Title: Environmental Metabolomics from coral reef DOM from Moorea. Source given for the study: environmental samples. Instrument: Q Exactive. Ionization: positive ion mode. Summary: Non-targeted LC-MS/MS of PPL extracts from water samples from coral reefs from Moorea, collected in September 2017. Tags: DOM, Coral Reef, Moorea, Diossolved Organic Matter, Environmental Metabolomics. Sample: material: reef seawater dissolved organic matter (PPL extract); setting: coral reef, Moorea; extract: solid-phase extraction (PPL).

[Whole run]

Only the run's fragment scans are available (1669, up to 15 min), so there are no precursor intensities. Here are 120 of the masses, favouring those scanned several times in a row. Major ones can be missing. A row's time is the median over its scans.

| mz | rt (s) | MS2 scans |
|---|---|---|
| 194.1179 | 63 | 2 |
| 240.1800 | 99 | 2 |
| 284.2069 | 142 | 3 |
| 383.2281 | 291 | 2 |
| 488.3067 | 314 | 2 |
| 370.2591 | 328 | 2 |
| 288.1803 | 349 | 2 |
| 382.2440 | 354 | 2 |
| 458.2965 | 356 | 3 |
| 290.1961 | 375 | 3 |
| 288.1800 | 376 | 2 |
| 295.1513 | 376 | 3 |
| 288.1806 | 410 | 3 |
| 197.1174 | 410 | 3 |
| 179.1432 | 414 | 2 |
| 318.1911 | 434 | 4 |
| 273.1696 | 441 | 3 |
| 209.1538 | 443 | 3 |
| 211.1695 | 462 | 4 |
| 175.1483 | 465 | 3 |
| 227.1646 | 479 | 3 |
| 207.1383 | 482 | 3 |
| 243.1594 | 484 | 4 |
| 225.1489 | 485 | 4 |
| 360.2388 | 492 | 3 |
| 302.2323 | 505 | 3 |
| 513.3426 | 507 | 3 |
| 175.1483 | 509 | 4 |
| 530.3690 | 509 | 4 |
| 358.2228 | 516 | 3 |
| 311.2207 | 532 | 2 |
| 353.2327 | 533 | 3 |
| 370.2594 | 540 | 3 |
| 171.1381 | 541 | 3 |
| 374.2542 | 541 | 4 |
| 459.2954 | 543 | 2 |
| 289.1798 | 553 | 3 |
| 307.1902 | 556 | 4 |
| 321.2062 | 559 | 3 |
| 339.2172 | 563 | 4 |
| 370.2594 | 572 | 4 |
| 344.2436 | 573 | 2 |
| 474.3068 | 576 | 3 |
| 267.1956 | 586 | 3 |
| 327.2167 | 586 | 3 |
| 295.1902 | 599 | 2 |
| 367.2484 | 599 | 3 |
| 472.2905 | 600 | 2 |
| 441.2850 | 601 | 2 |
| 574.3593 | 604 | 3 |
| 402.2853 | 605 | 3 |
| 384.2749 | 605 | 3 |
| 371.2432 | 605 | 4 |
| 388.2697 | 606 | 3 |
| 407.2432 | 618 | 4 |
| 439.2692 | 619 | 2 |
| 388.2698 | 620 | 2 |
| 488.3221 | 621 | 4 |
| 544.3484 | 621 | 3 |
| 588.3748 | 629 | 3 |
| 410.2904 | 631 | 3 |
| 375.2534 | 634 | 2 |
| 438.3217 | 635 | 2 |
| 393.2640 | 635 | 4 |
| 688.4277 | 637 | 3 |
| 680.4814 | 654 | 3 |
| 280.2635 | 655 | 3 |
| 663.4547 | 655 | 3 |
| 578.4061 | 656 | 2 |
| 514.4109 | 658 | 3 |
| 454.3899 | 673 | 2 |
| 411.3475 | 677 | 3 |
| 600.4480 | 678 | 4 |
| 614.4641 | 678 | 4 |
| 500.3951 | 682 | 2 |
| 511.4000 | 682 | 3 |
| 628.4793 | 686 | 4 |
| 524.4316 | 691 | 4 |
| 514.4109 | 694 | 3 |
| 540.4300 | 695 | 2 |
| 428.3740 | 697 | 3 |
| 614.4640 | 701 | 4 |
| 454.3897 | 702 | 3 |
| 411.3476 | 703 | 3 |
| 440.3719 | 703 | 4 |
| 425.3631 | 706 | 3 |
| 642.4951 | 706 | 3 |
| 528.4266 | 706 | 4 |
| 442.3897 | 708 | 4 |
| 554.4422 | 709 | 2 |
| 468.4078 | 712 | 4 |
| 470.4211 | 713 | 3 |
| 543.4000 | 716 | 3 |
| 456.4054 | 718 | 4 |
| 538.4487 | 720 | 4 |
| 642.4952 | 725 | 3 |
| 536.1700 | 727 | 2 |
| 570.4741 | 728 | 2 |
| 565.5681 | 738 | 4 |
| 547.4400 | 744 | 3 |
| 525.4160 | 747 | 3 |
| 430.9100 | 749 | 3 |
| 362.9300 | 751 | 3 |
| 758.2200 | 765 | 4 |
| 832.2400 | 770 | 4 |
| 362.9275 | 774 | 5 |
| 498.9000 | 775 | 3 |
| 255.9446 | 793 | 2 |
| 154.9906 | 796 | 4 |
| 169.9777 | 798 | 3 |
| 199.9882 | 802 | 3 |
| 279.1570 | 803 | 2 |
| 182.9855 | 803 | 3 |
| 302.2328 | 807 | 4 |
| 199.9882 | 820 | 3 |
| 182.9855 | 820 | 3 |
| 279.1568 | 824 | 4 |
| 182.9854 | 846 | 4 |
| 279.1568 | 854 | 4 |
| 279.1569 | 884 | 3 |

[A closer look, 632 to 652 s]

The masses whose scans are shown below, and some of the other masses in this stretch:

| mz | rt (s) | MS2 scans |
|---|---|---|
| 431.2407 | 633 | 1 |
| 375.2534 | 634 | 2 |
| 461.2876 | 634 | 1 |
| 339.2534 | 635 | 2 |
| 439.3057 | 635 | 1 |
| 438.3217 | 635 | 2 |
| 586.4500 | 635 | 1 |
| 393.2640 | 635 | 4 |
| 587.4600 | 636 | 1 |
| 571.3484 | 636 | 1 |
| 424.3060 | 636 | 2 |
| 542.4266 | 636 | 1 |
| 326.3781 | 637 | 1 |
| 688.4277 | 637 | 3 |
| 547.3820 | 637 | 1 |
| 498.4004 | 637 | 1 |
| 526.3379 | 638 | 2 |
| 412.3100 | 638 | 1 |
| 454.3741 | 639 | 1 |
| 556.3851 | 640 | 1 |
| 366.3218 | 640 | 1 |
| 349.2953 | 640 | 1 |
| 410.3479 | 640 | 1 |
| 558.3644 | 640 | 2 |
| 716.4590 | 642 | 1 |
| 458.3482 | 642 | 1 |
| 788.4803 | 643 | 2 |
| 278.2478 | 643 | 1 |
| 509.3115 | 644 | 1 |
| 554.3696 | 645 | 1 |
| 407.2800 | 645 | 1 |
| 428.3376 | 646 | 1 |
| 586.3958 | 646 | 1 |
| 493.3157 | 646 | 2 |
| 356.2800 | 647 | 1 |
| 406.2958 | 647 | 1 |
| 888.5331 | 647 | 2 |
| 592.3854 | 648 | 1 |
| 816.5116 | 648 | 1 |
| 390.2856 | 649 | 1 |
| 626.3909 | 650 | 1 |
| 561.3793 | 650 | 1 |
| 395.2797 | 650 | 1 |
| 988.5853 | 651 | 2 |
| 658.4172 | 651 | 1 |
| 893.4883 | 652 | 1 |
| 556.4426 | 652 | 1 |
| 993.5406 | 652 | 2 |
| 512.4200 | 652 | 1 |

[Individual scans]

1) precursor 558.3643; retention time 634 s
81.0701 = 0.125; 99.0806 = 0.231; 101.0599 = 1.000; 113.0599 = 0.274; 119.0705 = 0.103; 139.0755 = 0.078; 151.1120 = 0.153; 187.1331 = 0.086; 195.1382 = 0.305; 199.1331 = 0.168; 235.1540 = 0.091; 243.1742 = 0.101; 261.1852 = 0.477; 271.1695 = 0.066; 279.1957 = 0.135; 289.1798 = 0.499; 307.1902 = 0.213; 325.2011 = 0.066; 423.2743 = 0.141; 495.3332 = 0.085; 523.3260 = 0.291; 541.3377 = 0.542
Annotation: Likely formula C29H48O9 ([M+NH4]+, ion C29H52NO9+).
Annotated peaks:
  m/z 81.0701 C6H9+
  m/z 99.0806 C6H11O+
  m/z 101.0599 C5H9O2+
  m/z 113.0599 C6H9O2+
  m/z 119.0705 C5H11O3+
  m/z 139.0755 C8H11O2+
  m/z 187.1331 C10H19O3+
  m/z 195.1382 C12H19O2+
  m/z 199.1331 C11H19O3+
  m/z 235.1540 C11H23O5+
  m/z 243.1742 C17H23O+
  m/z 261.1852 C17H25O2+
  m/z 271.1695 C18H23O2+
  m/z 279.1957 C17H27O3+
  m/z 289.1798 C18H25O3+
  m/z 307.1902 C18H27O4+
  m/z 325.2011 C18H29O5+
  m/z 423.2743 C24H39O6+
  m/z 495.3332 C28H47O7+ loss of CH5NO2
  m/z 523.3260 C29H47O8+ loss of H2O + NH3
  m/z 541.3377 C29H49O9+ loss of NH3

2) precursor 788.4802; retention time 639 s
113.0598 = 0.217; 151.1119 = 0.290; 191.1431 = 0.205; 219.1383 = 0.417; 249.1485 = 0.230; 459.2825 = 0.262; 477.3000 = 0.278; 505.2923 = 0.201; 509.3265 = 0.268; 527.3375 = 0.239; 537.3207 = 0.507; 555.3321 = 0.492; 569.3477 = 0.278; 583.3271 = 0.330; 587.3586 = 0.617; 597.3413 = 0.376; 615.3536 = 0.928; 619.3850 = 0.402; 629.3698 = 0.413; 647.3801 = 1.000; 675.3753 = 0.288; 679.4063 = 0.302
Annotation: Fragments with one fitting formula: 113.0598 C6H9O2+.

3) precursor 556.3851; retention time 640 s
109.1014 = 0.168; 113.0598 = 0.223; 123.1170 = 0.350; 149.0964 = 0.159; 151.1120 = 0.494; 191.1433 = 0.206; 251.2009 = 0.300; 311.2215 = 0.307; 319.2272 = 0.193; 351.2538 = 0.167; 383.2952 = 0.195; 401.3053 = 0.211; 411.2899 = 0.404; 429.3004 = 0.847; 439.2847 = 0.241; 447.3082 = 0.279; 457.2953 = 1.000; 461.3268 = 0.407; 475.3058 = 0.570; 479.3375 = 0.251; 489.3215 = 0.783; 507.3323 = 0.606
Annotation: Best ion formula, uncertain: C30H54NO8+.
Annotated peaks:
  m/z 109.1014 C8H13+
  m/z 113.0598 C6H9O2+
  m/z 149.0964 C10H13O+
  m/z 191.1433 C13H19O+
  m/z 251.2009 C16H27O2+
  m/z 311.2215 C18H31O4+
  m/z 319.2272 C20H31O3+
  m/z 351.2538 C21H35O4+
  m/z 411.2899 C27H39O3+
  m/z 429.3004 C27H41O4+
  m/z 439.2847 C28H39O4+
  m/z 457.2953 C28H41O5+
  m/z 461.3268 C28H45O5+
  m/z 475.3058 C28H43O6+
  m/z 479.3375 C28H47O6+ loss of C2H7NO2
  m/z 489.3215 C29H45O6+
  m/z 507.3323 C29H47O7+

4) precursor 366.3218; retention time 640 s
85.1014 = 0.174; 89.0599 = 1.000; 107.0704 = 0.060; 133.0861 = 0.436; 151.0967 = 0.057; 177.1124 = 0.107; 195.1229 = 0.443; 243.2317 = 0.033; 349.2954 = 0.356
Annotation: Likely formula C19H40O5 ([M+NH4]+, ion C19H44NO5+).
Annotated peaks:
  m/z 85.1014 C6H13+
  m/z 107.0704 C4H11O3+
  m/z 195.1229 C8H19O5+
  m/z 349.2954 C19H41O5+ loss of NH3
Structure candidates for C19H40O5 [M+NH4]+, most likely first:
  0.49 2-[2-[2-(2-undecoxyethoxy)ethoxy]ethoxy]ethanol, CCCCCCCCCCCOCCOCCOCCOCCO
  0.51 other

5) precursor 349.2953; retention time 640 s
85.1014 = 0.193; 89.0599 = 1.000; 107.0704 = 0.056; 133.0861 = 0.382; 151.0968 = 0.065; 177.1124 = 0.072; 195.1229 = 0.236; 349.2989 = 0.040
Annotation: Elutes with scan 4, and together they fit one molecule, C19H40O5, as [M+NH4]+ there and [M+H]+ here. That would make the ion C19H41O5+.
Annotated peaks:
  m/z 85.1014 C6H13+
  m/z 107.0704 C4H11O3+
  m/z 195.1229 C8H19O5+
  m/z 349.2989 C19H41O5+ (precursor)

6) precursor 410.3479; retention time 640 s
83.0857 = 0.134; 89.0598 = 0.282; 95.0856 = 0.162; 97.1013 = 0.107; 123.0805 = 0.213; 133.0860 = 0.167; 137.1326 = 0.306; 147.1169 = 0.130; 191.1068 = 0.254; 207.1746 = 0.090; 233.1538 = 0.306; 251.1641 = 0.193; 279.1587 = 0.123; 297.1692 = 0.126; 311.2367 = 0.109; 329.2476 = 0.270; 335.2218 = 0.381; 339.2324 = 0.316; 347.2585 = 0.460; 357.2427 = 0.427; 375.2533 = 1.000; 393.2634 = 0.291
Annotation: The ion is C21H48NO6+. This scan alone may not settle the call. Some main peaks are unassigned, so the spectrum may be mixed.

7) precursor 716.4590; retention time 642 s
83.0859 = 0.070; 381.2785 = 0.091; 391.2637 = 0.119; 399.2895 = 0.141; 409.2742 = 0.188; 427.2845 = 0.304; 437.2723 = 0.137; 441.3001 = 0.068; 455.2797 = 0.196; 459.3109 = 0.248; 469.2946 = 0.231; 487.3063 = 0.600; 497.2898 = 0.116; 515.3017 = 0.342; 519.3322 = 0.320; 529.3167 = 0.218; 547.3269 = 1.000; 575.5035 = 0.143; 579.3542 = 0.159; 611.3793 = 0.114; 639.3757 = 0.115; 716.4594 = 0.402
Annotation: Fragments with one fitting formula: 83.0859 C6H11+.

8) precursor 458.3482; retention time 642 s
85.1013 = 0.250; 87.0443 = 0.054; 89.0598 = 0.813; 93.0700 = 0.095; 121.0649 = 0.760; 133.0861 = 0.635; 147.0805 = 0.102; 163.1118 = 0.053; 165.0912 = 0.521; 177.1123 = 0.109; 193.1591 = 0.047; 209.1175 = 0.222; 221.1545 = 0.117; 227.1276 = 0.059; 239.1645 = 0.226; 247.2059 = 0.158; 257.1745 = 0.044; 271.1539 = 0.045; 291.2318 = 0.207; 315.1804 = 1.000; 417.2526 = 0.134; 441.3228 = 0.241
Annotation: Likely formula C25H44O6 ([M+NH4]+, ion C25H48NO6+). Likely class: Benzene and substituted derivatives.
Annotated peaks:
  m/z 85.1013 C6H13+
  m/z 87.0443 C4H7O2+
  m/z 93.0700 C7H9+
  m/z 121.0649 C8H9O+
  m/z 147.0805 C10H11O+
  m/z 163.1118 C11H15O+
  m/z 165.0912 C10H13O2+
  m/z 193.1591 C13H21O+
  m/z 209.1175 C12H17O3+
  m/z 221.1545 C14H21O2+
  m/z 227.1276 C12H19O4+
  m/z 239.1645 C14H23O3+
  m/z 247.2059 C17H27O+
  m/z 257.1745 C14H25O4+
  m/z 271.1539 C14H23O5+
  m/z 315.1804 C16H27O6+
  m/z 441.3228 C25H45O6+ loss of NH3
Structure candidates for C25H44O6 [M+NH4]+, most likely first:
  0.28 CCCCCCC(C)(C)c1ccc(OCCOCCOCCOCCOCCO)cc1
  0.14 CCCCCCCCCc1ccc(OCCOCCOCCOCCOCCO)cc1
  0.58 other

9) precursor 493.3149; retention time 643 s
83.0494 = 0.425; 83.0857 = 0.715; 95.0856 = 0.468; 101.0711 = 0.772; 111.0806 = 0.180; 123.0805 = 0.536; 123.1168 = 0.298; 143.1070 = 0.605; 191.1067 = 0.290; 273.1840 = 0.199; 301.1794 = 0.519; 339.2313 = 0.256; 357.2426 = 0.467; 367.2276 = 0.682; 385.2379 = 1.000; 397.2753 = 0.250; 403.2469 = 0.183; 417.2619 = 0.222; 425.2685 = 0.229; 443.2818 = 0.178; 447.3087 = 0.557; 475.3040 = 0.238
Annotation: Best ion formula, uncertain: C28H45O7+. This scan alone may not settle the call.
Annotated peaks:
  m/z 83.0494 C5H7O+
  m/z 83.0857 C6H11+
  m/z 95.0856 C7H11+
  m/z 111.0806 C7H11O+
  m/z 123.0805 C8H11O+
  m/z 143.1070 C8H15O2+
  m/z 191.1067 C12H15O2+
  m/z 301.1794 C19H25O3+
  m/z 357.2426 C23H33O3+
  m/z 397.2753 C26H37O3+
  m/z 403.2469 C24H35O5+ loss of C4H10O2
  m/z 425.2685 C27H37O4+
  m/z 475.3040 C28H43O6+ loss of H2O

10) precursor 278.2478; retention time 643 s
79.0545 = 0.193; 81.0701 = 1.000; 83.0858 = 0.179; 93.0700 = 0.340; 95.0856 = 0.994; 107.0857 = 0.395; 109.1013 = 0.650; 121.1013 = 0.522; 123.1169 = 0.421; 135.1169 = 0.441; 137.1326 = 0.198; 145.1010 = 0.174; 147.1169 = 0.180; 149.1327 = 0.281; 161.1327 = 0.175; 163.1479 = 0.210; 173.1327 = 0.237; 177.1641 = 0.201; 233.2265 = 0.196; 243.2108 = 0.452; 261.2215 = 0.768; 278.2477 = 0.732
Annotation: The ion is C18H32NO+.
Annotated peaks:
  m/z 79.0545 C6H7+
  m/z 81.0701 C6H9+
  m/z 83.0858 C6H11+
  m/z 93.0700 C7H9+
  m/z 95.0856 C7H11+
  m/z 107.0857 C8H11+
  m/z 109.1013 C8H13+
  m/z 137.1326 C10H17+
  m/z 145.1010 C11H13+
  m/z 147.1169 C11H15+
  m/z 149.1327 C11H17+
  m/z 161.1327 C12H17+
  m/z 163.1479 C12H19+
  m/z 177.1641 C13H21+
  m/z 233.2265 C17H29+ loss of CH3NO
  m/z 243.2108 C18H27+ loss of H2O + NH3
  m/z 261.2215 C18H29O+ loss of NH3
  m/z 278.2477 C18H32NO+ (precursor)

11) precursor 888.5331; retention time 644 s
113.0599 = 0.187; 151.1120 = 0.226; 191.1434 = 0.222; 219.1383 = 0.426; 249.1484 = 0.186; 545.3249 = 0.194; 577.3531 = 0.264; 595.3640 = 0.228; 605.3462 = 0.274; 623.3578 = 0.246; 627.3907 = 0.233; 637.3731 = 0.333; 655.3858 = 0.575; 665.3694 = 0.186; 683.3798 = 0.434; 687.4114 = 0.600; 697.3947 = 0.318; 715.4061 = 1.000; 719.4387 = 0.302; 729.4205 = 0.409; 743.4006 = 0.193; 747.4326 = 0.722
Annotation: Fragments with one fitting formula: 113.0599 C6H9O2+.

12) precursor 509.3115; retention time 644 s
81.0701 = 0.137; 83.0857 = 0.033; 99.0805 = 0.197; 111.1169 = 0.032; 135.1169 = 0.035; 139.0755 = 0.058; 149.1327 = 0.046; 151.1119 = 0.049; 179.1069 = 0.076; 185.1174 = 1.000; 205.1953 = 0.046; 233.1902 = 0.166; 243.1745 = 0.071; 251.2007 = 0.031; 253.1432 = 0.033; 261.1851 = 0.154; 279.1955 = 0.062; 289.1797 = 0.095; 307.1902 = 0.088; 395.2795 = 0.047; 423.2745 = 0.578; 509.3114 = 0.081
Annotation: The ion is C28H45O8+.
Annotated peaks:
  m/z 81.0701 C6H9+
  m/z 99.0805 C6H11O+
  m/z 139.0755 C8H11O2+
  m/z 149.1327 C11H17+
  m/z 179.1069 C11H15O2+
  m/z 185.1174 C10H17O3+
  m/z 205.1953 C15H25+
  m/z 233.1902 C16H25O+
  m/z 243.1745 C17H23O+
  m/z 261.1851 C17H25O2+
  m/z 279.1955 C17H27O3+
  m/z 289.1797 C18H25O3+
  m/z 307.1902 C18H27O4+
  m/z 395.2795 C23H39O5+
  m/z 423.2745 C24H39O6+ loss of C4H6O2
  m/z 509.3114 C28H45O8+ (precursor)

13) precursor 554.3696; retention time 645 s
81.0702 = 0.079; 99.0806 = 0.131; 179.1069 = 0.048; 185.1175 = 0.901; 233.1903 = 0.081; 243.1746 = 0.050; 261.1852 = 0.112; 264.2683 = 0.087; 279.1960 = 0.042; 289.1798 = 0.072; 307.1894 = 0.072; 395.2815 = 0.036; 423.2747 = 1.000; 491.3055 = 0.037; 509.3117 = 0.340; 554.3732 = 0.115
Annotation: Losses from the precursor: C2H7N to 509.3117. Candidate ion formulas, none certain: C30H52NO8+ 0.80. Assuming C30H52NO8+: fragments: 509.3117 C28H45O8+, 423.2747 C24H39O6+, 307.1894 C18H27O4+, 289.1798 C18H25O3+, 279.1960 C17H27O3+, 264.2683 C18H34N+, 261.1852 C17H25O2+, 243.1746 C17H23O+, 233.1903 C16H25O+, 185.1175 C10H17O3+, 179.1069 C11H15O2+, 99.0806 C6H11O+, 81.0702 C6H9+.

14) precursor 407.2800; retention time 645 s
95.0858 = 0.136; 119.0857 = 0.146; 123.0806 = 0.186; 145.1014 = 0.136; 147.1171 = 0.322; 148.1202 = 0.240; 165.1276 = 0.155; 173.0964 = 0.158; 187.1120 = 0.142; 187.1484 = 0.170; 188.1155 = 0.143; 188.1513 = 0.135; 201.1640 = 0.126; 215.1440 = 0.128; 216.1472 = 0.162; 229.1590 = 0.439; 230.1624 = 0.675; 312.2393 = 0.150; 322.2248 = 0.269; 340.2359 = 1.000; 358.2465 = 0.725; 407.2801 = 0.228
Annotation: Best ion formula, uncertain: C24H39O5+. This ion alone may not settle the call. Some main peaks are unassigned, so the spectrum may be mixed.

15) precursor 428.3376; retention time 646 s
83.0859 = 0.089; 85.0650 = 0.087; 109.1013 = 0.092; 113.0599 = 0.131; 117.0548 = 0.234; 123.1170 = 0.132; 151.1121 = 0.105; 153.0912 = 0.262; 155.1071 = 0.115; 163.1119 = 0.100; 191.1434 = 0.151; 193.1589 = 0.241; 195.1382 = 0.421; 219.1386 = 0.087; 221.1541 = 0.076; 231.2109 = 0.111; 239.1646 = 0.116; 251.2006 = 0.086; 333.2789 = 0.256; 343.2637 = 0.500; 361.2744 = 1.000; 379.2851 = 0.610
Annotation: Best ion formula, uncertain: C24H46NO5+.
Annotated peaks:
  m/z 83.0859 C6H11+
  m/z 85.0650 C5H9O+
  m/z 109.1013 C8H13+
  m/z 113.0599 C6H9O2+
  m/z 117.0548 C5H9O3+
  m/z 153.0912 C9H13O2+
  m/z 155.1071 C9H15O2+
  m/z 163.1119 C11H15O+
  m/z 191.1434 C13H19O+
  m/z 193.1589 C13H21O+
  m/z 195.1382 C12H19O2+
  m/z 219.1386 C14H19O2+
  m/z 221.1541 C14H21O2+
  m/z 231.2109 C17H27+
  m/z 239.1646 C14H23O3+
  m/z 251.2006 C16H27O2+
  m/z 333.2789 C22H37O2+
  m/z 343.2637 C23H35O2+
  m/z 361.2744 C23H37O3+
  m/z 379.2851 C23H39O4+

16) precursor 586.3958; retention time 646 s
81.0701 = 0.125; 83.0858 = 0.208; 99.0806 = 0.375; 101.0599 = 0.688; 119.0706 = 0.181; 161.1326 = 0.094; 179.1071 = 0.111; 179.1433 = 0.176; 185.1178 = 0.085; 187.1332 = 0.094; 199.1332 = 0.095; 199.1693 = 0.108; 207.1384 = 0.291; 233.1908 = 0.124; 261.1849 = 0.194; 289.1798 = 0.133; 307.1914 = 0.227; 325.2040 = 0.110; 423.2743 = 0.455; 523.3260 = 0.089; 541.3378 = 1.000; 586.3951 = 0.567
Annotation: Best ion formula, uncertain: C31H56NO9+. This ion alone may not settle the call.
Annotated peaks:
  m/z 81.0701 C6H9+
  m/z 83.0858 C6H11+
  m/z 99.0806 C6H11O+
  m/z 101.0599 C5H9O2+
  m/z 119.0706 C5H11O3+
  m/z 161.1326 C12H17+
  m/z 179.1071 C11H15O2+
  m/z 179.1433 C12H19O+
  m/z 185.1178 C10H17O3+
  m/z 187.1332 C10H19O3+
  m/z 199.1332 C11H19O3+
  m/z 199.1693 C12H23O2+
  m/z 207.1384 C13H19O2+
  m/z 233.1908 C16H25O+
  m/z 261.1849 C17H25O2+
  m/z 289.1798 C18H25O3+
  m/z 307.1914 C18H27O4+
  m/z 423.2743 C24H39O6+
  m/z 523.3260 C29H47O8+
  m/z 541.3378 C29H49O9+ loss of C2H7N
  m/z 586.3951 C31H56NO9+ (precursor)

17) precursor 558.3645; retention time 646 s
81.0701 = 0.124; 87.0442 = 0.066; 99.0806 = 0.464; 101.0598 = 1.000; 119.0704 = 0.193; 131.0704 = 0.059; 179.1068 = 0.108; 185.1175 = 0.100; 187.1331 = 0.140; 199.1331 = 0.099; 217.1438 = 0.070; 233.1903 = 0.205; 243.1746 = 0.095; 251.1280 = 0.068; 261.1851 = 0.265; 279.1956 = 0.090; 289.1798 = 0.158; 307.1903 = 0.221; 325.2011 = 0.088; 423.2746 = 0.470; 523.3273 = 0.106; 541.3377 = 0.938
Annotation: Likely formula C29H48O9 ([M+NH4]+, ion C29H52NO9+).
Annotated peaks:
  m/z 81.0701 C6H9+
  m/z 87.0442 C4H7O2+
  m/z 99.0806 C6H11O+
  m/z 101.0598 C5H9O2+
  m/z 119.0704 C5H11O3+
  m/z 131.0704 C6H11O3+
  m/z 179.1068 C11H15O2+
  m/z 185.1175 C10H17O3+
  m/z 187.1331 C10H19O3+
  m/z 199.1331 C11H19O3+
  m/z 217.1438 C11H21O4+
  m/z 233.1903 C16H25O+
  m/z 243.1746 C17H23O+
  m/z 251.1280 C14H19O4+
  m/z 261.1851 C17H25O2+
  m/z 279.1956 C17H27O3+
  m/z 289.1798 C18H25O3+
  m/z 307.1903 C18H27O4+
  m/z 325.2011 C18H29O5+
  m/z 423.2746 C24H39O6+
  m/z 523.3273 C29H47O8+ loss of H2O + NH3
  m/z 541.3377 C29H49O9+ loss of NH3

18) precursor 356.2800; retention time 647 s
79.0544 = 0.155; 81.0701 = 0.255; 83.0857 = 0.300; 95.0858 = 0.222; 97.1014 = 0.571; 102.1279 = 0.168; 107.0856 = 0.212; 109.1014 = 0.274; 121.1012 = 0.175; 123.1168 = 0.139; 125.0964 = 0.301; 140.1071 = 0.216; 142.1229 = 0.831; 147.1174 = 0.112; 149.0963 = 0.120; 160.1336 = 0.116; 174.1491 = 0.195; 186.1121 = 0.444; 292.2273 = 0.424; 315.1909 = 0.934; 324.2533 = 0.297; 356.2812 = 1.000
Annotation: Best ion formula, uncertain: C20H38NO4+.
Annotated peaks:
  m/z 79.0544 C6H7+
  m/z 81.0701 C6H9+
  m/z 83.0857 C6H11+
  m/z 95.0858 C7H11+
  m/z 97.1014 C7H13+
  m/z 102.1279 C6H16N+
  m/z 107.0856 C8H11+
  m/z 109.1014 C8H13+
  m/z 125.0964 C8H13O+
  m/z 140.1071 C8H14NO+
  m/z 142.1229 C8H16NO+
  m/z 147.1174 C11H15+
  m/z 149.0963 C10H13O+
  m/z 160.1336 C8H18NO2+
  m/z 174.1491 C9H20NO2+
  m/z 186.1121 C9H16NO3+
  m/z 292.2273 C18H30NO2+
  m/z 324.2533 C19H34NO3+ loss of CH4O
  m/z 356.2812 C20H38NO4+ (precursor)

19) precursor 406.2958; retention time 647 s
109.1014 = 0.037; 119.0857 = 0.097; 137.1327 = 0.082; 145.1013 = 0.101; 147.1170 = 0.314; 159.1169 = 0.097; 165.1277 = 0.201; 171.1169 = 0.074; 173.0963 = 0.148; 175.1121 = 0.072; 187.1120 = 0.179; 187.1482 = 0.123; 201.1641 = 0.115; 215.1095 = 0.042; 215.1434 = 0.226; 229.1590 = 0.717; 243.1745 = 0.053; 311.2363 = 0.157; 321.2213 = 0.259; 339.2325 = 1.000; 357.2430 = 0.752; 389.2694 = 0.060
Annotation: The ion is C24H40NO4+.
Annotated peaks:
  m/z 119.0857 C9H11+
  m/z 137.1327 C10H17+
  m/z 145.1013 C11H13+
  m/z 147.1170 C11H15+
  m/z 159.1169 C12H15+
  m/z 165.1277 C11H17O+
  m/z 171.1169 C13H15+
  m/z 173.0963 C12H13O+
  m/z 175.1121 C12H15O+
  m/z 187.1120 C13H15O+
  m/z 187.1482 C14H19+
  m/z 201.1641 C15H21+
  m/z 215.1434 C15H19O+
  m/z 229.1590 C16H21O+
  m/z 243.1745 C17H23O+
  m/z 311.2363 C22H31O+
  m/z 321.2213 C23H29O+
  m/z 339.2325 C23H31O2+
  m/z 357.2430 C23H33O3+
  m/z 389.2694 C24H37O4+ loss of NH3

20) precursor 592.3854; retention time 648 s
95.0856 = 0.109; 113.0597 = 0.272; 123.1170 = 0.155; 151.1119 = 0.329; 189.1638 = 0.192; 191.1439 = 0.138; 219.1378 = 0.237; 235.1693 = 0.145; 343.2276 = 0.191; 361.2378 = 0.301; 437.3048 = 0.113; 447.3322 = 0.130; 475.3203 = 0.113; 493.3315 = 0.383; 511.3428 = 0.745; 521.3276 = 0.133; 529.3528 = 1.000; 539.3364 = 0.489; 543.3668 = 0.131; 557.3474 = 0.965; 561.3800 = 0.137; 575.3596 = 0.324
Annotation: Best ion formula, uncertain: C33H54NO8+.
Annotated peaks:
  m/z 95.0856 C7H11+
  m/z 113.0597 C6H9O2+
  m/z 189.1638 C14H21+
  m/z 191.1439 C13H19O+
  m/z 219.1378 C14H19O2+
  m/z 235.1693 C15H23O2+
  m/z 343.2276 C22H31O3+
  m/z 361.2378 C22H33O4+
  m/z 447.3322 C24H47O7+
  m/z 475.3203 C32H43O3+
  m/z 493.3315 C32H45O4+
  m/z 511.3428 C32H47O5+
  m/z 521.3276 C33H45O5+
  m/z 529.3528 C32H49O6+ loss of CH5NO2
  m/z 539.3364 C33H47O6+ loss of 2 H2O + NH3
  m/z 557.3474 C33H49O7+ loss of H2O + NH3
  m/z 575.3596 C33H51O8+ loss of NH3

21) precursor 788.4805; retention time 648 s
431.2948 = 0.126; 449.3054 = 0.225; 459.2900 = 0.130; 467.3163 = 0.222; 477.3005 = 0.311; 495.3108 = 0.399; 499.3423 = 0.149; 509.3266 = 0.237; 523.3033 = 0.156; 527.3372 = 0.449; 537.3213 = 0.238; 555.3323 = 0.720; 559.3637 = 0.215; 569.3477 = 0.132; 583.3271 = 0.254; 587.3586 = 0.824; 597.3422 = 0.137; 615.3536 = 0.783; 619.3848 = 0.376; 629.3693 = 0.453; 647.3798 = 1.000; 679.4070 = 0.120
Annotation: No annotation.

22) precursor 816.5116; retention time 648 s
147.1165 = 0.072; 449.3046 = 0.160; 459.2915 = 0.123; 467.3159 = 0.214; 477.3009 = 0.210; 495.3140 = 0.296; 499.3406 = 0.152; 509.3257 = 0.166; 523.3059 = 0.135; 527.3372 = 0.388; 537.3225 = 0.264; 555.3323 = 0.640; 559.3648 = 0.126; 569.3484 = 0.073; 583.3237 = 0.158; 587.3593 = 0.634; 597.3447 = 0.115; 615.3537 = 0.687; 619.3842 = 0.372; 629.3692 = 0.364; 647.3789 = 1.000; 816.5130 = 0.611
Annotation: Fragments with one fitting formula: 147.1165 C11H15+.

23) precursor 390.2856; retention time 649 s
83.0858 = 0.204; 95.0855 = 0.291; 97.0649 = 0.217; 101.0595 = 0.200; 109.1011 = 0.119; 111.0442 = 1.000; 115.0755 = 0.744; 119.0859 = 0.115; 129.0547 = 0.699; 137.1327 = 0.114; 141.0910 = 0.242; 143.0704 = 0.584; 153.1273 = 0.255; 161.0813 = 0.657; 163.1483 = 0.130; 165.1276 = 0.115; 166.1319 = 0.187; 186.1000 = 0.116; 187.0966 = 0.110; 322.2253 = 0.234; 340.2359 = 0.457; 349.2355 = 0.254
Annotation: Likely formula C20H36O6 ([M+NH4]+, ion C20H40NO6+). Likely class: Fatty Acyls.
Annotated peaks:
  m/z 83.0858 C6H11+
  m/z 95.0855 C7H11+
  m/z 97.0649 C6H9O+
  m/z 101.0595 C5H9O2+
  m/z 109.1011 C8H13+
  m/z 111.0442 C6H7O2+
  m/z 115.0755 C6H11O2+
  m/z 119.0859 C9H11+
  m/z 129.0547 C6H9O3+
  m/z 137.1327 C10H17+
  m/z 141.0910 C8H13O2+
  m/z 143.0704 C7H11O3+
  m/z 153.1273 C10H17O+
  m/z 161.0813 C7H13O4+
  m/z 163.1483 C12H19+
  m/z 165.1276 C11H17O+
  m/z 187.0966 C9H15O4+

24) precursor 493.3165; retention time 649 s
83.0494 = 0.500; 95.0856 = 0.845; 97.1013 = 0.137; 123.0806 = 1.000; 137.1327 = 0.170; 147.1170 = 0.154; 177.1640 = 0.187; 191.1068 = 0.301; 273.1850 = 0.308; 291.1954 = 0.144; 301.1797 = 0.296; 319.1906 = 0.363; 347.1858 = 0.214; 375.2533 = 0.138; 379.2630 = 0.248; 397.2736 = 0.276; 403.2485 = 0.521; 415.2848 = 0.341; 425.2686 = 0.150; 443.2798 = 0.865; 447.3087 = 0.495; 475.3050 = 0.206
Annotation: The ion is C28H45O7+.
Annotated peaks:
  m/z 83.0494 C5H7O+
  m/z 95.0856 C7H11+
  m/z 97.1013 C7H13+
  m/z 123.0806 C8H11O+
  m/z 137.1327 C10H17+
  m/z 147.1170 C11H15+
  m/z 177.1640 C13H21+
  m/z 191.1068 C12H15O2+
  m/z 273.1850 C18H25O2+
  m/z 291.1954 C18H27O3+
  m/z 301.1797 C19H25O3+
  m/z 319.1906 C19H27O4+
  m/z 347.1858 C20H27O5+
  m/z 375.2533 C23H35O4+
  m/z 379.2630 C26H35O2+
  m/z 397.2736 C26H37O3+
  m/z 403.2485 C24H35O5+ loss of C4H10O2
  m/z 415.2848 C26H39O4+ loss of C2H6O3
  m/z 425.2686 C27H37O4+
  m/z 443.2798 C27H39O5+
  m/z 475.3050 C28H43O6+ loss of H2O

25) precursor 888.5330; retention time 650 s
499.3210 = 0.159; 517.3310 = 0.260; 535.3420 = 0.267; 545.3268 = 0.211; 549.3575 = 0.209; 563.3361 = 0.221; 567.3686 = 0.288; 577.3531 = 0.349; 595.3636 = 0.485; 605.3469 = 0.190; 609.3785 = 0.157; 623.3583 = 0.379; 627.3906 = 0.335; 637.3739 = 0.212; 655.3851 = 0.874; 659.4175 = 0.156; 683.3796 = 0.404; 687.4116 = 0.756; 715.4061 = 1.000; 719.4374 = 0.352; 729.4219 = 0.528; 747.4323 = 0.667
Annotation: No annotation.

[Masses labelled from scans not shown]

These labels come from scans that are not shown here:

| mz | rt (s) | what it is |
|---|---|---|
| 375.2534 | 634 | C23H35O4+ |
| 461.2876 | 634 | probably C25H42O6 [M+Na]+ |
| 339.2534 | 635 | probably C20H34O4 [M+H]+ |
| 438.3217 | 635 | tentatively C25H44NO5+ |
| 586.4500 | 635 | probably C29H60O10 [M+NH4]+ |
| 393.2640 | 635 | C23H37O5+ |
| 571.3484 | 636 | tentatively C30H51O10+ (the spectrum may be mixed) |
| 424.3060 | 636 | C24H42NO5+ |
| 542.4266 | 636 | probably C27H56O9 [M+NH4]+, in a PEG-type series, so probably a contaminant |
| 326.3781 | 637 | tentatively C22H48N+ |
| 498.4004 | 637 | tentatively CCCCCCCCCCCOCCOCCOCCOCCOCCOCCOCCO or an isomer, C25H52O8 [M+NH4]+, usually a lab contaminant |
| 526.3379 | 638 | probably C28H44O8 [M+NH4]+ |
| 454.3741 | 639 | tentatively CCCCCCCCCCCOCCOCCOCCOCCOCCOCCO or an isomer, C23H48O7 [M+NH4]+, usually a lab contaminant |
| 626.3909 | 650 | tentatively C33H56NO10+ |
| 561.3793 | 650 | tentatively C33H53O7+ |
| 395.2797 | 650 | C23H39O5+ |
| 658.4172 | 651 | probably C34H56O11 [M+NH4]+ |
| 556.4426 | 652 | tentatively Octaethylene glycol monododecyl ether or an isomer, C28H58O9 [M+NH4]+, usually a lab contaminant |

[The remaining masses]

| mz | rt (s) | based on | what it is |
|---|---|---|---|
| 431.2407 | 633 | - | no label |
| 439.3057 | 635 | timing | probably [M+H]+ of the molecule that gives 461.2876 (C25H42O6) |
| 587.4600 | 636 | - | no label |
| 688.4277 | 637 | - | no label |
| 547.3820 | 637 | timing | probably [M+Na]+ of the molecule that gives 542.4266 (C27H56O9), in a PEG-type series, so probably a contaminant |
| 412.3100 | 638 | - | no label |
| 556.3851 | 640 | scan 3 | tentatively C30H54NO8+ |
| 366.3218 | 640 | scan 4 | probably C19H40O5 [M+NH4]+, in a PEG-type series, so probably a contaminant |
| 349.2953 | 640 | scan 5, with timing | probably [M+H]+ of the molecule that gives 366.3218 (C19H40O5), in a PEG-type series, so probably a contaminant |
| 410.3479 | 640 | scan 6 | probably C21H48NO6+ (the spectrum may be mixed), in a PEG-type series, so probably a contaminant |
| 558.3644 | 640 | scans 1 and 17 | probably C29H48O9 [M+NH4]+ |
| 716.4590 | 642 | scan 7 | no label |
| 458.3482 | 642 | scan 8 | probably C25H44O6 [M+NH4]+ |
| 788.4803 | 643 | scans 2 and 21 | no label |
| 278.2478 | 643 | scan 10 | C18H32NO+ |
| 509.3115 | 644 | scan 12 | C28H45O8+ |
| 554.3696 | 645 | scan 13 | no label |
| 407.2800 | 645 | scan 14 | tentatively C24H39O5+ (the spectrum may be mixed) |
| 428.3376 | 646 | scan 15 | tentatively C24H46NO5+ |
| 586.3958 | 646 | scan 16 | tentatively C31H56NO9+ |
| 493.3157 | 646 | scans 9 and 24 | tentatively C28H45O7+ |
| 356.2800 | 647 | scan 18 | tentatively C20H38NO4+ |
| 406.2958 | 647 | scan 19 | C24H40NO4+ |
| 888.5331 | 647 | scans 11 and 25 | no label |
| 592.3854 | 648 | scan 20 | tentatively C33H54NO8+ |
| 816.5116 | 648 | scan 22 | no label |
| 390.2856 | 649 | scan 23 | probably C20H36O6 [M+NH4]+ |
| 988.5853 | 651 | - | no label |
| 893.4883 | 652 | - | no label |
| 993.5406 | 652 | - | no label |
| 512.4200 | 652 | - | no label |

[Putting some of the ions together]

- At 634 s, 2 masses probably come from one molecule, C25H42O6: 461.2876 [M+Na]+ and 439.3057 [M+H]+.
- At 636 s, 2 masses probably come from one molecule, C27H56O9, in a PEG-type series, so probably a contaminant: 542.4266 [M+NH4]+ and 547.3820 [M+Na]+.
- At 640 s, 2 masses probably come from one molecule, C19H40O5, in a PEG-type series, so probably a contaminant: 366.3218 [M+NH4]+ and 349.2953 [M+H]+.